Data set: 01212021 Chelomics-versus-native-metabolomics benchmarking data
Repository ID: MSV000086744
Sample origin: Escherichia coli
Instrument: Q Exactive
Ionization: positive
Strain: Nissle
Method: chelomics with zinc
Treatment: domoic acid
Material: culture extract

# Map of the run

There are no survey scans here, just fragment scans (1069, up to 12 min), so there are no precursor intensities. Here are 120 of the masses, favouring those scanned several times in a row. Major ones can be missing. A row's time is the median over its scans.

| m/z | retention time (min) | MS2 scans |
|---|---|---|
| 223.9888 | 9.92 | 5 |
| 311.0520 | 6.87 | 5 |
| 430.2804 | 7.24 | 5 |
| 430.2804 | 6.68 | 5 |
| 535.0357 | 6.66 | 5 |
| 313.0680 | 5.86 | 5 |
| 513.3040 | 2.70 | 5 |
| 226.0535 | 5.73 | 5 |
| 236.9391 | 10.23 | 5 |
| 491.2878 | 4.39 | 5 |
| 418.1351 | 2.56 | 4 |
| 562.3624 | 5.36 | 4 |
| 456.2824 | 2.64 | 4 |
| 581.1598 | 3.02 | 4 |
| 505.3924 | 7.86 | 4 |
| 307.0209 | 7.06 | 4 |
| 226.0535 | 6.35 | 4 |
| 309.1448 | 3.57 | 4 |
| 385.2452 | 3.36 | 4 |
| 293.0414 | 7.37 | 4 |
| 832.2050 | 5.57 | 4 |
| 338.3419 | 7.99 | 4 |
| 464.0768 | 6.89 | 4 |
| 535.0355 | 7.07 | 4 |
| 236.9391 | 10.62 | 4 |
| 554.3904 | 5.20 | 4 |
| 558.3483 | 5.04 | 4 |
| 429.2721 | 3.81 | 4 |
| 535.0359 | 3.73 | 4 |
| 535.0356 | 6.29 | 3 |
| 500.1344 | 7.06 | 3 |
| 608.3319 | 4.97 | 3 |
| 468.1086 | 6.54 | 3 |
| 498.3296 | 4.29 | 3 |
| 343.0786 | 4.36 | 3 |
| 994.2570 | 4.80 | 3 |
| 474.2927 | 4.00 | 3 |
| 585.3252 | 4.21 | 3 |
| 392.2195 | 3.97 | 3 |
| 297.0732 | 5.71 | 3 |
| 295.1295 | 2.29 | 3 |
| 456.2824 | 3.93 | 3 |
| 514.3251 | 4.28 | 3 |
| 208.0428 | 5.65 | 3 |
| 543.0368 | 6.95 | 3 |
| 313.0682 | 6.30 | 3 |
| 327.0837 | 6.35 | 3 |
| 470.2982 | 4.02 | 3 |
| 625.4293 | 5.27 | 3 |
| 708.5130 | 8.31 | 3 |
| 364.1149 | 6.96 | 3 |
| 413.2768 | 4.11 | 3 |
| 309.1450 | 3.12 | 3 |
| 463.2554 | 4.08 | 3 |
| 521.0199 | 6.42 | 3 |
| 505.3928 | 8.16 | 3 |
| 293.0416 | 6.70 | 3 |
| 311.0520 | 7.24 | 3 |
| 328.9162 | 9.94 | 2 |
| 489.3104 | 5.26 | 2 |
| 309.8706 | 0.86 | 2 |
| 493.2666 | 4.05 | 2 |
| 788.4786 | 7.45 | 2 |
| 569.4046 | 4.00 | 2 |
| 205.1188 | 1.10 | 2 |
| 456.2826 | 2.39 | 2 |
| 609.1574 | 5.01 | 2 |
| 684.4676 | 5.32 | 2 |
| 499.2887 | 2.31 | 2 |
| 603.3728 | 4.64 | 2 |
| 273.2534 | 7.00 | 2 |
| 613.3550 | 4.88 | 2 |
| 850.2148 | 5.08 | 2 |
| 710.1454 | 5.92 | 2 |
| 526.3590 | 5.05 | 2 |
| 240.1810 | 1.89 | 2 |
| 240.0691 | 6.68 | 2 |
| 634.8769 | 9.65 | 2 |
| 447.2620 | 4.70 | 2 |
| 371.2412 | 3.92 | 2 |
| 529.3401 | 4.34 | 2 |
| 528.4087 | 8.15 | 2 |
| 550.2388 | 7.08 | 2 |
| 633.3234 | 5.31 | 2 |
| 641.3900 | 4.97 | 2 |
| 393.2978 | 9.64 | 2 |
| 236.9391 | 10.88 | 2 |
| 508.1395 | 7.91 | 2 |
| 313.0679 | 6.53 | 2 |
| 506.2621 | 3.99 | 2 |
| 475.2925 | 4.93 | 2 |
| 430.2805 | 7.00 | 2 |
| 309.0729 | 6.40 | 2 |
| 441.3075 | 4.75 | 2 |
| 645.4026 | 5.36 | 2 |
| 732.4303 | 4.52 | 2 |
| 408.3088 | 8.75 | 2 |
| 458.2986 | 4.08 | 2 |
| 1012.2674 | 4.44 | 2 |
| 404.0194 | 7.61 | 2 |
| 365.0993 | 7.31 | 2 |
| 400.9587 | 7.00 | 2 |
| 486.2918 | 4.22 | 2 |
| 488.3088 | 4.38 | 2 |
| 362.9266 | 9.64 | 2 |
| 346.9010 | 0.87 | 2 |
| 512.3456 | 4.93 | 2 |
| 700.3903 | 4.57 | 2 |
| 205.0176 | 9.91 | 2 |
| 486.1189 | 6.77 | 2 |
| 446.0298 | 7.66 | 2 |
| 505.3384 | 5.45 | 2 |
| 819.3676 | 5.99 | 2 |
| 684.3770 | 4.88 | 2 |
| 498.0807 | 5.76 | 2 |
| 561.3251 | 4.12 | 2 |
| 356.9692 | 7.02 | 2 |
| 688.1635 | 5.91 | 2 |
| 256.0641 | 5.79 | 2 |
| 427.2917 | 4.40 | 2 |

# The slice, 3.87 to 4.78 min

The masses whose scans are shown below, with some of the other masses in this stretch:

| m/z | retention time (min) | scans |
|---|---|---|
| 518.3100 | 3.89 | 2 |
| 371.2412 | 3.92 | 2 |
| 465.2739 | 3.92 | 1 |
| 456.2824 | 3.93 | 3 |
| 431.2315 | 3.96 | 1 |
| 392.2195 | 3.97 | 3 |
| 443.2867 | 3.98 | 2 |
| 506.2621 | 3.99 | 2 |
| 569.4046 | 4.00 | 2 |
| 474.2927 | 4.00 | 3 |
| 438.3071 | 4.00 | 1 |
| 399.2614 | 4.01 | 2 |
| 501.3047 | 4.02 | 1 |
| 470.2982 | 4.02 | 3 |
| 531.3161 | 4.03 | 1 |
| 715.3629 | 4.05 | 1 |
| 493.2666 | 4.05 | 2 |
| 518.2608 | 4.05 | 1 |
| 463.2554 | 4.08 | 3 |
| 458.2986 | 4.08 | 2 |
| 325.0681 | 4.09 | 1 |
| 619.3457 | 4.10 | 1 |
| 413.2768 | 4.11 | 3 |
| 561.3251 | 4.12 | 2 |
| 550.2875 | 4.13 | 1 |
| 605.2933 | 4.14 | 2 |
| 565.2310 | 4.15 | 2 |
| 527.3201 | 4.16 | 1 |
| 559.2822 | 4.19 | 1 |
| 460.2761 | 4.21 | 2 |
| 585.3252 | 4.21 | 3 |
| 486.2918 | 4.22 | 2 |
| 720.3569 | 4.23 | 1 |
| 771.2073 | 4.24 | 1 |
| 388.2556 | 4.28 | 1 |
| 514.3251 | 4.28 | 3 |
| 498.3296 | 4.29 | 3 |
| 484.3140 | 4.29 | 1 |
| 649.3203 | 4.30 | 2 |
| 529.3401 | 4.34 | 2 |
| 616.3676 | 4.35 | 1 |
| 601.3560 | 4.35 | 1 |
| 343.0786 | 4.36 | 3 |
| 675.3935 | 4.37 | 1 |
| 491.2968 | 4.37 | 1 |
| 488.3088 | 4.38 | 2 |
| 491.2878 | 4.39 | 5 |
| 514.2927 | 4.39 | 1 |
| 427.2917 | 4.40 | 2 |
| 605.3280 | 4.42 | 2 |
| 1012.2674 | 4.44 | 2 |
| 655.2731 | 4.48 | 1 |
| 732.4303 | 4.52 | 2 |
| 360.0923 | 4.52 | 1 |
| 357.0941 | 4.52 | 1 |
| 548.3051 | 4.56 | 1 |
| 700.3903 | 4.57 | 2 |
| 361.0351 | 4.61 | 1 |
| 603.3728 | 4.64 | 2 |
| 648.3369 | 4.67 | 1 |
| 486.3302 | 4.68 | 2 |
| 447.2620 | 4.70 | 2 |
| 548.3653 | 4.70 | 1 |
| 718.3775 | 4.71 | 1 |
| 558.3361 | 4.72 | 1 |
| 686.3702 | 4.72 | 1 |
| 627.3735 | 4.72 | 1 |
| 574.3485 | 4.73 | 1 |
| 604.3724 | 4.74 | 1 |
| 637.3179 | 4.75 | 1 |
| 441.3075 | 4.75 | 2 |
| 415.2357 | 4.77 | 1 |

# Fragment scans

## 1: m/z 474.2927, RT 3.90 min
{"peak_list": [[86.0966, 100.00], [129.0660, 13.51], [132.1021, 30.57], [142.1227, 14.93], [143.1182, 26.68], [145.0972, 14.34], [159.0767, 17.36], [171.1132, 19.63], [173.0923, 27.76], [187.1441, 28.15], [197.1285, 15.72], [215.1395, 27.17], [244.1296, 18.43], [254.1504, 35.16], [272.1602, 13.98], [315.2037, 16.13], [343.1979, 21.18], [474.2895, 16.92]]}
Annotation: Ion C21H40N5O7+, likely [M+H]+ of C21H39N5O7; structure open.
Annotated peaks: 86.0966 C5H12N+ | 129.0660 C5H9N2O2+ | 132.1021 C6H14NO2+ | 142.1227 C8H16NO+ | 143.1182 C7H15N2O+ | 145.0972 C6H13N2O2+ | 159.0767 C6H11N2O3+ | 171.1132 C8H15N2O2+ | 173.0923 C7H13N2O3+ | 187.1441 C9H19N2O2+ | 197.1285 C10H17N2O2+ | 215.1395 C10H19N2O3+ | 244.1296 C10H18N3O4+ | 254.1504 C12H20N3O3+ | 272.1602 C12H22N3O4+ | 315.2037 C14H27N4O4+ | 343.1979 C15H27N4O5+ | 474.2895 C21H40N5O7+ (precursor)

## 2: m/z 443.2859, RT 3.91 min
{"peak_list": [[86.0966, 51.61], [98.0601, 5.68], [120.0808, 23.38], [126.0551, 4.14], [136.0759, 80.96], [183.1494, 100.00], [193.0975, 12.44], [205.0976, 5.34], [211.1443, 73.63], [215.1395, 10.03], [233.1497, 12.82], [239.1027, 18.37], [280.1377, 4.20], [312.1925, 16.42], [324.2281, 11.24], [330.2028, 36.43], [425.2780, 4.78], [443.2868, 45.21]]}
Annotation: Ion C21H39N4O6+, likely [M+H]+ of C21H38N4O6; structure open.
Structure candidates for C21H38N4O6 [M+H]+, most likely first: CC(C)CC(N)C(=O)N1CCCC1C(=O)NC(CC(C)C)C(=O)NC(C(=O)O)C(C)O (in silico), p=0.04 | CCC(C)C(N)C(=O)N1CCCC1C(=O)NC(C(=O)NC(C(=O)O)C(C)O)C(C)CC (in silico), p=0.03 | CCC(C)C(N)C(=O)N1CCCC1C(=O)NC(CC(C)C)C(=O)NC(C(=O)O)C(C)O (in silico), p=0.03 | none of these, p=0.90
Annotated peaks: 86.0966 C5H12N+ | 98.0601 C5H8NO+ | 120.0808 C8H10N+ | 126.0551 C6H8NO2+ | 136.0759 C8H10NO+ | 183.1494 C10H19N2O+ | 193.0975 C10H13N2O2+ | 205.0976 C11H13N2O2+ | 211.1443 C11H19N2O2+ | 215.1395 C10H19N2O3+ | 233.1497 C10H21N2O4+ | 239.1027 C11H15N2O4+ | 312.1925 C15H26N3O4+ | 324.2281 C17H30N3O3+ | 330.2028 C15H28N3O5+ | 425.2780 C21H37N4O5+ loss of H2O | 443.2868 C21H39N4O6+ (precursor)

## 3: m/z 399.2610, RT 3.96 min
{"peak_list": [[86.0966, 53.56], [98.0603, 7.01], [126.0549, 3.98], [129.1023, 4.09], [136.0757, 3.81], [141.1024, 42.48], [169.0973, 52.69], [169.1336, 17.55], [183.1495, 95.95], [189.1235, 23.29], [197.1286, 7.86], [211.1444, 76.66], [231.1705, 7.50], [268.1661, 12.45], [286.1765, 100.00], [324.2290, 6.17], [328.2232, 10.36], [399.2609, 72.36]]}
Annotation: Ion C19H35N4O5+, likely [M+H]+ of C19H34N4O5; structure open. Likely class: Polypeptides.
Annotated peaks: 86.0966 C5H12N+ | 98.0603 C5H8NO+ | 129.1023 C6H13N2O+ | 141.1024 C7H13N2O+ | 169.0973 C8H13N2O2+ | 169.1336 C9H17N2O+ | 183.1495 C10H19N2O+ | 189.1235 C8H17N2O3+ | 197.1286 C10H17N2O2+ | 211.1444 C11H19N2O2+ | 231.1705 C11H23N2O3+ | 268.1661 C13H22N3O3+ | 286.1765 C13H24N3O4+ | 324.2290 C17H30N3O3+ loss of C2H5NO2 | 328.2232 C16H30N3O4+ loss of C3H5NO | 399.2609 C19H35N4O5+ (precursor)

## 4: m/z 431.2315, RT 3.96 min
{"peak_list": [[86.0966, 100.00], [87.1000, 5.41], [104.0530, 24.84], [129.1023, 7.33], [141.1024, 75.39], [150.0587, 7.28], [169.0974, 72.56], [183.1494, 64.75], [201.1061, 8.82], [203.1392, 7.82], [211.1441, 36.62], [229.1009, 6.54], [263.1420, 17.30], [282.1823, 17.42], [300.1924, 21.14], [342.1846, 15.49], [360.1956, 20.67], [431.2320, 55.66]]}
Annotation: Ion C19H35N4O5S+, likely [M+H]+ of C19H34N4O5S; structure open. Likely class: Polypeptides.
Structure candidates for C19H34N4O5S [M+H]+, most likely first: CSCCC(NC(=O)C(CC(C)C)NC(=O)C1CCCN1C(=O)C(C)N)C(=O)O (in silico), p=0.10 | CCC(C)C(NC(=O)C1CCCN1C(=O)C(C)N)C(=O)NC(CCSC)C(=O)O (in silico), p=0.03 | none of these, p=0.87
Annotated peaks: 86.0966 C5H12N+ | 104.0530 C4H10NS+ | 129.1023 C6H13N2O+ | 141.1024 C7H13N2O+ | 150.0587 C5H12NO2S+ | 169.0974 C8H13N2O2+ | 183.1494 C10H19N2O+ | 201.1061 C9H17N2OS+ | 203.1392 C9H19N2O3+ | 211.1441 C11H19N2O2+ | 263.1420 C11H23N2O3S+ | 282.1823 C14H24N3O3+ | 300.1924 C14H26N3O4+ | 342.1846 C16H28N3O3S+ loss of C3H7NO2 | 360.1956 C16H30N3O4S+ loss of C3H5NO | 431.2320 C19H35N4O5S+ (precursor)

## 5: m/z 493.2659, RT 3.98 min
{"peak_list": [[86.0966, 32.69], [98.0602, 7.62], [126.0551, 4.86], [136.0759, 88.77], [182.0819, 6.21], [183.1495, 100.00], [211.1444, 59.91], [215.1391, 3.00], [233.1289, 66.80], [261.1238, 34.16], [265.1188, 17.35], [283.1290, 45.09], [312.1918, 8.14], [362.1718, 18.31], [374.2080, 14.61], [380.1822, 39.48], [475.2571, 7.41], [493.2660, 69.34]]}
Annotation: Ion C24H37N4O7+, likely [M+H]+ of C24H36N4O7; structure open. Likely class: Polypeptides.
Structure candidates for C24H36N4O7 [M+H]+, most likely first: CC(C)CC(N)C(=O)N1CCCC1C(=O)NC(Cc1ccc(O)cc1)C(=O)NC(C(=O)O)C(C)O (in silico), p=0.09 | CCC(C)C(N)C(=O)N1CCCC1C(=O)NC(Cc1ccc(O)cc1)C(=O)NC(C(=O)O)C(C)O (in silico), p=0.04 | none of these, p=0.87
Annotated peaks: 86.0966 C5H12N+ | 98.0602 C5H8NO+ | 126.0551 C6H8NO2+ | 136.0759 C8H10NO+ | 182.0819 C9H12NO3+ | 183.1495 C10H19N2O+ | 211.1444 C11H19N2O2+ | 233.1289 C13H17N2O2+ | 261.1238 C14H17N2O3+ | 265.1188 C13H17N2O4+ | 283.1290 C13H19N2O5+ | 312.1918 C15H26N3O4+ | 362.1718 C18H24N3O5+ | 374.2080 C20H28N3O4+ | 380.1822 C18H26N3O6+ | 475.2571 C24H35N4O6+ loss of H2O | 493.2660 C24H37N4O7+ (precursor)

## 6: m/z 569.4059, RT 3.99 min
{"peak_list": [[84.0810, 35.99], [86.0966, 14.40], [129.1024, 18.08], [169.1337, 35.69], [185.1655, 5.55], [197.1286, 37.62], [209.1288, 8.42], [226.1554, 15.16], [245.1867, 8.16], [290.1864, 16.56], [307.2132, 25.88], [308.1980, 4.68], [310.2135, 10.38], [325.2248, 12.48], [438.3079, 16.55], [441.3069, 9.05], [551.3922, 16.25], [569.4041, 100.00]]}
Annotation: Ion C28H53N6O6+, likely [M+H]+ of C28H52N6O6; structure open.
Annotated peaks: 84.0810 C5H10N+ | 86.0966 C5H12N+ | 129.1024 C6H13N2O+ | 169.1337 C9H17N2O+ | 185.1655 C10H21N2O+ | 197.1286 C10H17N2O2+ | 209.1288 C11H17N2O2+ | 226.1554 C11H20N3O2+ | 245.1867 C12H25N2O3+ | 290.1864 C16H24N3O2+ | 308.1980 C16H26N3O3+ | 310.2135 C16H28N3O3+ | 325.2248 C16H29N4O3+ | 438.3079 C22H40N5O4+ | 441.3069 C22H41N4O5+ | 551.3922 C28H51N6O5+ loss of H2O | 569.4041 C28H53N6O6+ (precursor)

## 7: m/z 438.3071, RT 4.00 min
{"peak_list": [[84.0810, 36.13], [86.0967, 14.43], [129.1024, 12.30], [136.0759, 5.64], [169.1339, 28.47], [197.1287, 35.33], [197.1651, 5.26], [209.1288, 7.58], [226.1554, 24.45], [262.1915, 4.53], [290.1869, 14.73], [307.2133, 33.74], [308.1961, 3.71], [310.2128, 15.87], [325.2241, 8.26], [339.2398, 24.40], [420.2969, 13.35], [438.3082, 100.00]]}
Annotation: Composition C22H40N5O4+; not identified further.
Annotated peaks: 84.0810 C5H10N+ | 86.0967 C5H12N+ | 129.1024 C6H13N2O+ | 136.0759 C8H10NO+ | 169.1339 C9H17N2O+ | 197.1287 C10H17N2O2+ | 197.1651 C11H21N2O+ | 209.1288 C11H17N2O2+ | 226.1554 C11H20N3O2+ | 262.1915 C15H24N3O+ | 290.1869 C16H24N3O2+ | 307.2133 C16H27N4O2+ | 308.1961 C16H26N3O3+ | 310.2128 C16H28N3O3+ | 325.2241 C16H29N4O3+ | 339.2398 C17H31N4O3+ loss of C5H9NO | 420.2969 C22H38N5O3+ loss of H2O | 438.3082 C22H40N5O4+ (precursor)

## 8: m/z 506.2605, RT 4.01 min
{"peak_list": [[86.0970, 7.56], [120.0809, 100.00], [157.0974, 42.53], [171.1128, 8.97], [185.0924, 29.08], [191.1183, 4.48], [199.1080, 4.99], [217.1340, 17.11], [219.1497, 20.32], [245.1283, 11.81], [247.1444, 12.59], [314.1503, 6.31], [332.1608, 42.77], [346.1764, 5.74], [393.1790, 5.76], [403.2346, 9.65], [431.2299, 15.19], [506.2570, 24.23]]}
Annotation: Composition C22H37N5NaO7+; not identified further. Another ion of the same compound would help confirm this.
Annotated peaks: 86.0970 C5H12N+ | 120.0809 C8H10N+ | 157.0974 C7H13N2O2+ | 171.1128 C8H15N2O2+ | 185.0924 C8H13N2O3+ | 191.1183 C11H15N2O+ | 199.1080 C9H15N2O3+ | 217.1340 C13H17N2O+ | 219.1497 C13H19N2O+ | 245.1283 C14H17N2O2+ | 247.1444 C14H19N2O2+ | 403.2346 C21H31N4O4+ | 431.2299 C22H31N4O5+ | 506.2570 C22H37N5NaO7+ (precursor)

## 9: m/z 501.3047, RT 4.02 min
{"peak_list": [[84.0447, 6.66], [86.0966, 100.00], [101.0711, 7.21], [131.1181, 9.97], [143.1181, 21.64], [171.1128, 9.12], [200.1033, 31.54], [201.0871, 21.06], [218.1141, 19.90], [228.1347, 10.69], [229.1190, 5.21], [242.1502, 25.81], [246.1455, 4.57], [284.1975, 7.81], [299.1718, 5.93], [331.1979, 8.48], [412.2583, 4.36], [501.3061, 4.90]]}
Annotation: Ion C22H41N6O7+, likely [M+H]+ of C22H40N6O7; structure open.
Annotated peaks: 84.0447 C4H6NO+ | 86.0966 C5H12N+ | 101.0711 C4H9N2O+ | 131.1181 C6H15N2O+ | 143.1181 C7H15N2O+ | 171.1128 C8H15N2O2+ | 200.1033 C8H14N3O3+ | 201.0871 C8H13N2O4+ | 218.1141 C8H16N3O4+ | 228.1347 C10H18N3O3+ | 242.1502 C11H20N3O3+ | 246.1455 C10H20N3O4+ | 284.1975 C14H26N3O3+ | 299.1718 C13H23N4O4+ | 331.1979 C14H27N4O5+ | 501.3061 C22H41N6O7+ (precursor)

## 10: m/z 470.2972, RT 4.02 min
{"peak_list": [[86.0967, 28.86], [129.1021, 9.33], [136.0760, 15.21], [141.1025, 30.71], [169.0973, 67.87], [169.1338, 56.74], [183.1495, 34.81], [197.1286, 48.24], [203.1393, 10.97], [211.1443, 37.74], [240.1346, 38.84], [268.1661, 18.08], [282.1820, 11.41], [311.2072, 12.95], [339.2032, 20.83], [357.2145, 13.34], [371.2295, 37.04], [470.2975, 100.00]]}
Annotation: Ion C22H40N5O6+, likely [M+H]+ of C22H39N5O6; structure open. Likely class: Polypeptides.
Annotated peaks: 86.0967 C5H12N+ | 129.1021 C6H13N2O+ | 136.0760 C8H10NO+ | 141.1025 C7H13N2O+ | 169.0973 C8H13N2O2+ | 169.1338 C9H17N2O+ | 183.1495 C10H19N2O+ | 197.1286 C10H17N2O2+ | 203.1393 C9H19N2O3+ | 211.1443 C11H19N2O2+ | 240.1346 C11H18N3O3+ | 268.1661 C13H22N3O3+ | 282.1820 C14H24N3O3+ | 311.2072 C15H27N4O3+ | 339.2032 C16H27N4O4+ | 357.2145 C16H29N4O5+ | 371.2295 C17H31N4O5+ loss of C5H9NO | 470.2975 C22H40N5O6+ (precursor)

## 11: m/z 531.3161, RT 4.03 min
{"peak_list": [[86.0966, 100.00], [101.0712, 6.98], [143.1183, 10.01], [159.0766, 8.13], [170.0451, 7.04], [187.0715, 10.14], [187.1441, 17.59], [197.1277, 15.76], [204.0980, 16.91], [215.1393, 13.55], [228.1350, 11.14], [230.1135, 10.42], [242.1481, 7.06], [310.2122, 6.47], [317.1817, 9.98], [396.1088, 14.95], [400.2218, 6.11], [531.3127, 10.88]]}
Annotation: Fragments with one fitting formula: 159.0766 C6H11N2O3+, 143.1183 C7H15N2O+, 101.0712 C4H9N2O+, 86.0966 C5H12N+. Possible markers: 86.0966 (leucine or isoleucine immonium).

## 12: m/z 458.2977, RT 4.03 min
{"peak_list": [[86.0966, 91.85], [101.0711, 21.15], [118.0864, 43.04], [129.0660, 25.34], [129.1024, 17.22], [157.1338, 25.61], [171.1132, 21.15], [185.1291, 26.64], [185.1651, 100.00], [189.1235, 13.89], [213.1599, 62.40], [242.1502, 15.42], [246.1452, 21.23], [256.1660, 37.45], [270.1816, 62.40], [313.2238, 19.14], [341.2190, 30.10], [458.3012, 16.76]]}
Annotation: Ion C21H40N5O6+, likely [M+H]+ of C21H39N5O6; structure open.
Annotated peaks: 86.0966 C5H12N+ | 101.0711 C4H9N2O+ | 118.0864 C5H12NO2+ | 129.0660 C5H9N2O2+ | 129.1024 C6H13N2O+ | 157.1338 C8H17N2O+ | 171.1132 C8H15N2O2+ | 185.1291 C9H17N2O2+ | 185.1651 C10H21N2O+ | 189.1235 C8H17N2O3+ | 213.1599 C11H21N2O2+ | 242.1502 C11H20N3O3+ | 246.1452 C10H20N3O4+ | 256.1660 C12H22N3O3+ | 270.1816 C13H24N3O3+ | 313.2238 C15H29N4O3+ | 341.2190 C16H29N4O4+ | 458.3012 C21H40N5O6+ (precursor)

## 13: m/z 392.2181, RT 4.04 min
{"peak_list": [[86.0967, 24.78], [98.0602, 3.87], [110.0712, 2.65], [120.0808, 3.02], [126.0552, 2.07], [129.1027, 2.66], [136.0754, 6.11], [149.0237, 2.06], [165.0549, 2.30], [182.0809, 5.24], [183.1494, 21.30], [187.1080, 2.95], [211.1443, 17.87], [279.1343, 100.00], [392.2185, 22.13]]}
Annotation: Composition C20H30N3O5+; not identified further. May be an in-source fragment.
Annotated peaks: 86.0967 C5H12N+ | 136.0754 C8H10NO+ | 182.0809 C9H12NO3+ | 183.1494 C10H19N2O+ | 211.1443 C11H19N2O2+ | 279.1343 C14H19N2O4+ | 392.2185 C20H30N3O5+ (precursor)

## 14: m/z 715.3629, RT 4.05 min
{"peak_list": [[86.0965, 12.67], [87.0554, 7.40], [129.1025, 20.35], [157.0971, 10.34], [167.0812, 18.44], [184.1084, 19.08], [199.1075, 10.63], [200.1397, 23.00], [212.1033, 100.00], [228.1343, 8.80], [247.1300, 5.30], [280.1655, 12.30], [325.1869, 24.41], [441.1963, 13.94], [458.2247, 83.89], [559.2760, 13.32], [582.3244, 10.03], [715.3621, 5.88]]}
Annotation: Ion C30H51N8O12+, likely [M+H]+ of C30H50N8O12; structure open. Likely class: Peptidomimetics.
Annotated peaks: 86.0965 C5H12N+ | 87.0554 C3H7N2O+ | 129.1025 C6H13N2O+ | 157.0971 C7H13N2O2+ | 167.0812 C8H11N2O2+ | 184.1084 C8H14N3O2+ | 199.1075 C9H15N2O3+ | 200.1397 C9H18N3O2+ | 212.1033 C9H14N3O3+ | 228.1343 C10H18N3O3+ | 280.1655 C14H22N3O3+ | 715.3621 C30H51N8O12+ (precursor)

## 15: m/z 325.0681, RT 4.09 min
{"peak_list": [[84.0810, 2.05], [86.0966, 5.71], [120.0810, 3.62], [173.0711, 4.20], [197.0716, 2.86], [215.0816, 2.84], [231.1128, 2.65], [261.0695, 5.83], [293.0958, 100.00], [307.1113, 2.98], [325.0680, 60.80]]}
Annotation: Ranked ion formulas (unconfirmed): C14H17N2O3S2+ 0.56. The first would be C14H16N2O3S2 as [M+H]+. If C14H17N2O3S2+: fragment formulas: 293.0958 C14H17N2O3S+, 261.0695 C13H13N2O2S+, 173.0711 C10H9N2O+, 86.0966 C5H12N+.

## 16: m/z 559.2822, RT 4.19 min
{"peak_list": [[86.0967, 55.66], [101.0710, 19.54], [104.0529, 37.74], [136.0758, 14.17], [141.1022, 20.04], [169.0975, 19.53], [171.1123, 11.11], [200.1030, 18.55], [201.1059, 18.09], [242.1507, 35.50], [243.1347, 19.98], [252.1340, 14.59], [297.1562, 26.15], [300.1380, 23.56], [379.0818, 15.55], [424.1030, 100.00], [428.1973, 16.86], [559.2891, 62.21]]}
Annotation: Fragments with one fitting formula: 169.0975 C8H13N2O2+, 101.0710 C4H9N2O+, 86.0967 C5H12N+. Possible markers: 86.0967 (leucine or isoleucine immonium).

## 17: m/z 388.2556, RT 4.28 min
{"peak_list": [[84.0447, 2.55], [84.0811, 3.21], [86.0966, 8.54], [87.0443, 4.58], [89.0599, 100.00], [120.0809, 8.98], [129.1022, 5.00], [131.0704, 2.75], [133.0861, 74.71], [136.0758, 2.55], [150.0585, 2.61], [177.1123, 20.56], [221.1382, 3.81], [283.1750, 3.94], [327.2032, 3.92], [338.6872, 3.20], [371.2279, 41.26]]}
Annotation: [M+NH4]+ of C16H34O9, probably Octaethylene glycol, OCCOCCOCCOCCOCCOCCOCCOCCO. Likely class: Organooxygen compounds.
Structure candidates for C16H34O9 [M+NH4]+, most likely first: Octaethylene glycol, OCCOCCOCCOCCOCCOCCOCCOCCO, p=0.90 | none of these, p=0.10
Annotated peaks: 87.0443 C4H7O2+ | 89.0599 C4H9O2+ from *CCOCCO | 133.0861 C6H13O3+ from *CCOCCOCCO | 177.1123 C8H17O4+ from *CCOCCOCCOCCO | 371.2279 C16H35O9+ loss of NH3

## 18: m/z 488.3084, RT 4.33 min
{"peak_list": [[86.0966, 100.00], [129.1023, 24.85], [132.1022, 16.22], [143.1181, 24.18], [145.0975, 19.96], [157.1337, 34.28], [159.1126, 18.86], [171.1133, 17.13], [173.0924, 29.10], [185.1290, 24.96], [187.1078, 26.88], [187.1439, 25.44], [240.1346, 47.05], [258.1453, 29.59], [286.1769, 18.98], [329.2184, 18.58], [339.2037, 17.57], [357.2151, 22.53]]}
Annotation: Best ion formula, uncertain: C22H42N5O7+. Another ion of the same compound would help confirm this.
Annotated peaks: 86.0966 C5H12N+ | 129.1023 C6H13N2O+ | 132.1022 C6H14NO2+ | 143.1181 C7H15N2O+ | 145.0975 C6H13N2O2+ | 157.1337 C8H17N2O+ | 159.1126 C7H15N2O2+ | 171.1133 C8H15N2O2+ | 173.0924 C7H13N2O3+ | 185.1290 C9H17N2O2+ | 187.1078 C8H15N2O3+ | 187.1439 C9H19N2O2+ | 240.1346 C11H18N3O3+ | 258.1453 C11H20N3O4+ | 286.1769 C13H24N3O4+ | 329.2184 C15H29N4O4+ | 339.2037 C16H27N4O4+

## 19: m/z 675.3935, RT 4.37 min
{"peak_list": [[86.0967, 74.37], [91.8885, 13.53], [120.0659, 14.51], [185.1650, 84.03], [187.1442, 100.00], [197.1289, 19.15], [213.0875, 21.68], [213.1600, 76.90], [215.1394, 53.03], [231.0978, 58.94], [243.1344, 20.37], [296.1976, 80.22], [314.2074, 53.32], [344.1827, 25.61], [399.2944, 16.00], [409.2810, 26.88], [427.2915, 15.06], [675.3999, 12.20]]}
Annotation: Fragments with one fitting formula: 120.0659 C4H10NO3+, 86.0967 C5H12N+. Possible markers: 86.0967 (leucine or isoleucine immonium).

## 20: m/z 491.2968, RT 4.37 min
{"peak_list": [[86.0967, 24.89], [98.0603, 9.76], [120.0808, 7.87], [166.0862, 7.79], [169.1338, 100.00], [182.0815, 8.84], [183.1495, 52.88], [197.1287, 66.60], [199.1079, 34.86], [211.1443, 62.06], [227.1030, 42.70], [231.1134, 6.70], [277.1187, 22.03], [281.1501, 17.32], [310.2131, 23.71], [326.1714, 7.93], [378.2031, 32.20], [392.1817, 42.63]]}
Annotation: Fragments with one fitting formula: 120.0808 C8H10N+, 98.0603 C5H8NO+, 86.0967 C5H12N+. Possible markers: 86.0967 (leucine or isoleucine immonium).

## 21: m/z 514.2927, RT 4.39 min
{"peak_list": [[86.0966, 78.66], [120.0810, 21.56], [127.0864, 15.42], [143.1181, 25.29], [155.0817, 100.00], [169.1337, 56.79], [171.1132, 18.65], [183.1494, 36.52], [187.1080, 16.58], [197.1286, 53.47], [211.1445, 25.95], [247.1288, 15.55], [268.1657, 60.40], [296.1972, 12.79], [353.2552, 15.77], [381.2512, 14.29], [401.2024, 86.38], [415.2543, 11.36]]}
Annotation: Fragments with one fitting formula: 155.0817 C7H11N2O2+, 143.1181 C7H15N2O+, 120.0810 C8H10N+, 86.0966 C5H12N+. Possible markers: 120.0810 (phenylalanine immonium), 86.0966 (leucine or isoleucine immonium).

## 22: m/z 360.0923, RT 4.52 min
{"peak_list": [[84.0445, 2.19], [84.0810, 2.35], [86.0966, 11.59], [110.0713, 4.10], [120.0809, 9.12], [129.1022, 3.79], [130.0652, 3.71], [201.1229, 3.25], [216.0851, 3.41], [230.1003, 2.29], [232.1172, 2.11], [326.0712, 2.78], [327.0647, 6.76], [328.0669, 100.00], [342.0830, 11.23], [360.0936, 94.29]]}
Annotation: Neutral losses: CH4O to 328.0669. Fragments with one fitting formula: 120.0809 C8H10N+, 86.0966 C5H12N+.

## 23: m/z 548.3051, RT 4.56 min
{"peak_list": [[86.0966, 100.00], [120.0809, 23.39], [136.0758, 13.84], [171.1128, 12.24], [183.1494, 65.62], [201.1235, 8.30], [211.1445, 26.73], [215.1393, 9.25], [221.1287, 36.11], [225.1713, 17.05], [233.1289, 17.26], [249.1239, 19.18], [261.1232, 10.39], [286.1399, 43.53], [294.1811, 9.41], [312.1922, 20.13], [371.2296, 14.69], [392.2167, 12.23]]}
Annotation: Fragments with one fitting formula: 120.0809 C8H10N+, 86.0966 C5H12N+. Possible markers: 120.0809 (phenylalanine immonium), 86.0966 (leucine or isoleucine immonium).

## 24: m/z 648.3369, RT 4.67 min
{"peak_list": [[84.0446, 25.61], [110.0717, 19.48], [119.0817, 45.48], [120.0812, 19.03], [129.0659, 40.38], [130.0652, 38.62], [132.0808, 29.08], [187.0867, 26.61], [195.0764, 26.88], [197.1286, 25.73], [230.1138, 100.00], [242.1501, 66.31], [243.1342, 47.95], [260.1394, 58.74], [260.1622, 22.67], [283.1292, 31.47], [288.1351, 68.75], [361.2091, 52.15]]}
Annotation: Ion C30H46N7O9+, likely [M+H]+ of C30H45N7O9; structure open.
Structure candidates for C30H45N7O9 [M+H]+, most likely first: CC(C)CC(NC(=O)C(CCC(N)=O)NC(=O)C(NC(=O)C(Cc1c[nH]c2ccccc12)NC(=O)C(N)C(C)O)C(C)O)C(=O)O (in silico), p=0.10 | none of these, p=0.90
Annotated peaks: 84.0446 C4H6NO+ | 110.0717 C5H8N3+ | 119.0817 C4H11N2O2+ | 120.0812 C8H10N+ | 129.0659 C5H9N2O2+ | 130.0652 C9H8N+ | 132.0808 C9H10N+ | 187.0867 C11H11N2O+ | 195.0764 C9H11N2O3+ | 197.1286 C10H17N2O2+ | 230.1138 C9H16N3O4+ | 242.1501 C11H20N3O3+ | 260.1394 C14H18N3O2+ | 288.1351 C15H18N3O3+ | 361.2091 C15H29N4O6+

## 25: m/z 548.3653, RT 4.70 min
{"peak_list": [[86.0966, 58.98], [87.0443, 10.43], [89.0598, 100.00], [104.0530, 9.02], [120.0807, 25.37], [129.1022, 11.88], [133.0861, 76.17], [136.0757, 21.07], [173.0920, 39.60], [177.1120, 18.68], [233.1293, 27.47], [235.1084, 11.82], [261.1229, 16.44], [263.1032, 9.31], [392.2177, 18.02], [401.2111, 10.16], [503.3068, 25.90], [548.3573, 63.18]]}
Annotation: Neutral losses: C2H7N to 503.3068. Fragments with one fitting formula: 173.0920 C7H13N2O3+, 120.0807 C8H10N+, 89.0598 C4H9O2+, 87.0443 C4H7O2+, 86.0966 C5H12N+. Possible markers: 120.0807 (phenylalanine immonium), 89.0598 (polyethylene glycol unit), 86.0966 (leucine or isoleucine immonium).

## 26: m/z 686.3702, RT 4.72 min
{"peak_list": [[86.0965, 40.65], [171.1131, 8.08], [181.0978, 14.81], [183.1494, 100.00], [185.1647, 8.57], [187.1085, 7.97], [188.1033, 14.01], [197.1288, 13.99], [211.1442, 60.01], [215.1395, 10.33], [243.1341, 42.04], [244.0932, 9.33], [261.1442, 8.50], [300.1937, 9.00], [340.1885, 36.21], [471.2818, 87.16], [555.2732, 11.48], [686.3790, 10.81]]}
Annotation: Fragments with one fitting formula: 171.1131 C8H15N2O2+, 86.0965 C5H12N+. Possible markers: 86.0965 (leucine or isoleucine immonium).

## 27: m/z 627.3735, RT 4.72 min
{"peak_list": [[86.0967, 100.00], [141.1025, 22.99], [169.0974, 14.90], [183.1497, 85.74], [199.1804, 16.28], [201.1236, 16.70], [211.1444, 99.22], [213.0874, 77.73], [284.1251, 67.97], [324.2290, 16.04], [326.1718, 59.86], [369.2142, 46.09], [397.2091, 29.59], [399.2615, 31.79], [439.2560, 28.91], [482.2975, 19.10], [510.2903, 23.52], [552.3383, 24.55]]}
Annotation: Best ion formula, uncertain: C29H51N6O9+.
Structure candidates for C29H50N6O9 [M+H]+, most likely first: CC(C)CC(NC(=O)C(CC(C)C)NC(=O)C1CCCN1C(=O)C1CCCN1C(=O)C(N)CO)C(=O)NC(C(=O)O)C(C)O, p=0.06 | CCC(C)C(NC(=O)C(NC(=O)C(CC(C)C)NC(=O)C(CC(=O)O)NC(=O)C1CCCN1C(=O)C(C)N)C(C)C)C(=O)O (in silico), p=0.05 | CCC(C)C(NC(=O)C(N)C(C)C)C(=O)NC(CC(=O)N1CCCC1)C(=O)NC(CC(=O)O)C(=O)NC(CC(C)C)C(=O)O, p=0.05 | CCC(C)C(NC(=O)C(CC(=O)O)NC(=O)C(NC(=O)C1CCCN1C(=O)C(N)C(C)C)C(C)CC)C(=O)NC(C)C(=O)O (in silico), p=0.03 | none of these, p=0.81
Annotated peaks: 86.0967 C5H12N+ | 141.1025 C7H13N2O+ | 169.0974 C8H13N2O2+ | 183.1497 C10H19N2O+ | 199.1804 C11H23N2O+ | 201.1236 C9H17N2O3+ | 211.1444 C11H19N2O2+ | 213.0874 C9H13N2O4+ | 284.1251 C12H18N3O5+ | 324.2290 C17H30N3O3+ | 326.1718 C15H24N3O5+ | 397.2091 C18H29N4O6+ | 439.2560 C21H35N4O6+ | 482.2975 C23H40N5O6+ | 510.2903 C24H40N5O7+ | 552.3383 C27H46N5O7+ loss of C2H5NO2

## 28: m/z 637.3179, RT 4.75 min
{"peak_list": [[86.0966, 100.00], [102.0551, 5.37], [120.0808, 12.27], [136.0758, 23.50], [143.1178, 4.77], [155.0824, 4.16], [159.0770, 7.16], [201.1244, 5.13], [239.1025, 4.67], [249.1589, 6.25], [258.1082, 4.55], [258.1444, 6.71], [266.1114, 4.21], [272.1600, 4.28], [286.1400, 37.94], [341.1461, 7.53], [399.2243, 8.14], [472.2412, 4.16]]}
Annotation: Fragments with one fitting formula: 120.0808 C8H10N+, 102.0551 C4H8NO2+, 86.0966 C5H12N+. Possible markers: 86.0966 (leucine or isoleucine immonium).

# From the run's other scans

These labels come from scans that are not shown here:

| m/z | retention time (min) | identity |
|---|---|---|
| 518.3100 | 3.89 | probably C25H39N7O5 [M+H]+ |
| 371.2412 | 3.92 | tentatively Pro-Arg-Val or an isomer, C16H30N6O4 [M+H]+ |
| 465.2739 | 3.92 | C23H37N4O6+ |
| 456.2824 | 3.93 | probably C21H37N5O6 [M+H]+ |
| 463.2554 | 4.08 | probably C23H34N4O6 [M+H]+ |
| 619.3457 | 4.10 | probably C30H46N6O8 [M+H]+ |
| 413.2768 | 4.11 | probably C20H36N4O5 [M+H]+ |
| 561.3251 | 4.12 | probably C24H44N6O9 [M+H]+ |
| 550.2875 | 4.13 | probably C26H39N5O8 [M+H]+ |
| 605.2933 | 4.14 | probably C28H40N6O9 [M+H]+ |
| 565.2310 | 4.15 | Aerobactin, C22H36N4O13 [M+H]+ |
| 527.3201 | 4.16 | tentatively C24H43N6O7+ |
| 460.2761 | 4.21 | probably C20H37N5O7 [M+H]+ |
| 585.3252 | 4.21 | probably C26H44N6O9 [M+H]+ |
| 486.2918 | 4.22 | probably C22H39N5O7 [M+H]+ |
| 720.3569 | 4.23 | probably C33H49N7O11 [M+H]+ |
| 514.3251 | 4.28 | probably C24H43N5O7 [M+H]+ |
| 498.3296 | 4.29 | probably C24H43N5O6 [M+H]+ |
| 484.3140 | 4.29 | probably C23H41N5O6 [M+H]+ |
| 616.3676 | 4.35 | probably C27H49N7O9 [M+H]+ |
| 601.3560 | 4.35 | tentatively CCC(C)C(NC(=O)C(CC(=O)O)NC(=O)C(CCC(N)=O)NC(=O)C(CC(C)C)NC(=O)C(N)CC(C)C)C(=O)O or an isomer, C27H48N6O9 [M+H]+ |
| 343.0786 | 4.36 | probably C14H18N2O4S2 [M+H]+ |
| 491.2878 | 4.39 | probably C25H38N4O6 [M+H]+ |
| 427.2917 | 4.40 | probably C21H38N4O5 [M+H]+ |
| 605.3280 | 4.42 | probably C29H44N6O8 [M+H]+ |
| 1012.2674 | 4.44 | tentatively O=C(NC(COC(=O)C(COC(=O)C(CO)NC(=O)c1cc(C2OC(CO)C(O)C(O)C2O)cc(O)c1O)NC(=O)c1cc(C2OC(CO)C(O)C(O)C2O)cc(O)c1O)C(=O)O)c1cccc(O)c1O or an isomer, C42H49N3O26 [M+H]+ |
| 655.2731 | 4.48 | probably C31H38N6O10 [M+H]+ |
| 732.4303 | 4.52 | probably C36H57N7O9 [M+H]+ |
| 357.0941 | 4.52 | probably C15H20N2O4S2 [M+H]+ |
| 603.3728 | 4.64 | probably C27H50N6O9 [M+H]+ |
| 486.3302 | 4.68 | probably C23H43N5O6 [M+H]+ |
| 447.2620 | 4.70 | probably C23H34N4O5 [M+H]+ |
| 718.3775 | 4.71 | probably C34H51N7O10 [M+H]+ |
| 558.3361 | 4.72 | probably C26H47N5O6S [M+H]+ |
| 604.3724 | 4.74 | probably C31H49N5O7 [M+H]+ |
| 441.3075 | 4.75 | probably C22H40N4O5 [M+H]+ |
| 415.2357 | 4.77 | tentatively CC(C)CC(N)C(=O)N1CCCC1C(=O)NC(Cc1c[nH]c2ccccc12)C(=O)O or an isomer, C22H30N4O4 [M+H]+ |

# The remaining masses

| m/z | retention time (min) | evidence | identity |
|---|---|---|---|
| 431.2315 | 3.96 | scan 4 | probably C19H34N4O5S [M+H]+ |
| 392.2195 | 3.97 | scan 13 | C20H30N3O5+ |
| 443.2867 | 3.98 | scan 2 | probably C21H38N4O6 [M+H]+ |
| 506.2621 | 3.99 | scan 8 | probably C22H37N5NaO7+ |
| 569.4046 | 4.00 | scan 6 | probably C28H52N6O6 [M+H]+ |
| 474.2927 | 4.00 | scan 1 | probably C21H39N5O7 [M+H]+ |
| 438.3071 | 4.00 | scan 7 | C22H40N5O4+ |
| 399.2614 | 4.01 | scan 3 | probably C19H34N4O5 [M+H]+ |
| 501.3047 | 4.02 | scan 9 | probably C22H40N6O7 [M+H]+ |
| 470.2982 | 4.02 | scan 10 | probably C22H39N5O6 [M+H]+ |
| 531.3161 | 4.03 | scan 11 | unlabelled |
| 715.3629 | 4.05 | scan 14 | probably C30H50N8O12 [M+H]+ |
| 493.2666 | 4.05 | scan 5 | probably C24H36N4O7 [M+H]+ |
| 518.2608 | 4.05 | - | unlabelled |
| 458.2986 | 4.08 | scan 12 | probably C21H39N5O6 [M+H]+ |
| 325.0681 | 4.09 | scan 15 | unlabelled |
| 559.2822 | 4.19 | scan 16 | unlabelled |
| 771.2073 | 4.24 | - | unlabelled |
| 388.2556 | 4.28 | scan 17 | likely Octaethylene glycol, C16H34O9 [M+NH4]+, usually a lab contaminant |
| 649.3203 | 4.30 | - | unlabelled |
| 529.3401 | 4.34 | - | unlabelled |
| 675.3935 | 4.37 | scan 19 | unlabelled |
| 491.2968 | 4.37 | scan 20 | unlabelled |
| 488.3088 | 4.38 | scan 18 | tentatively C22H42N5O7+ |
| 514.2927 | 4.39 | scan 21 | unlabelled |
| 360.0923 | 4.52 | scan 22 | unlabelled |
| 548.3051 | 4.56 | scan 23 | unlabelled |
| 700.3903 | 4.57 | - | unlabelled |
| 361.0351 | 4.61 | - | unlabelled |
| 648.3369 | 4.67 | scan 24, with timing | probably C30H45N7O9 [M+H]+, though it may just be [M+2Na-H]+ of the molecule that gives 604.3724 (C31H49N5O7) |
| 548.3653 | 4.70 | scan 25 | unlabelled |
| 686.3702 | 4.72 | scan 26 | unlabelled |
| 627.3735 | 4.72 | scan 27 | tentatively C29H51N6O9+ |
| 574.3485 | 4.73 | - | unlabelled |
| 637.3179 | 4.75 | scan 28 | unlabelled |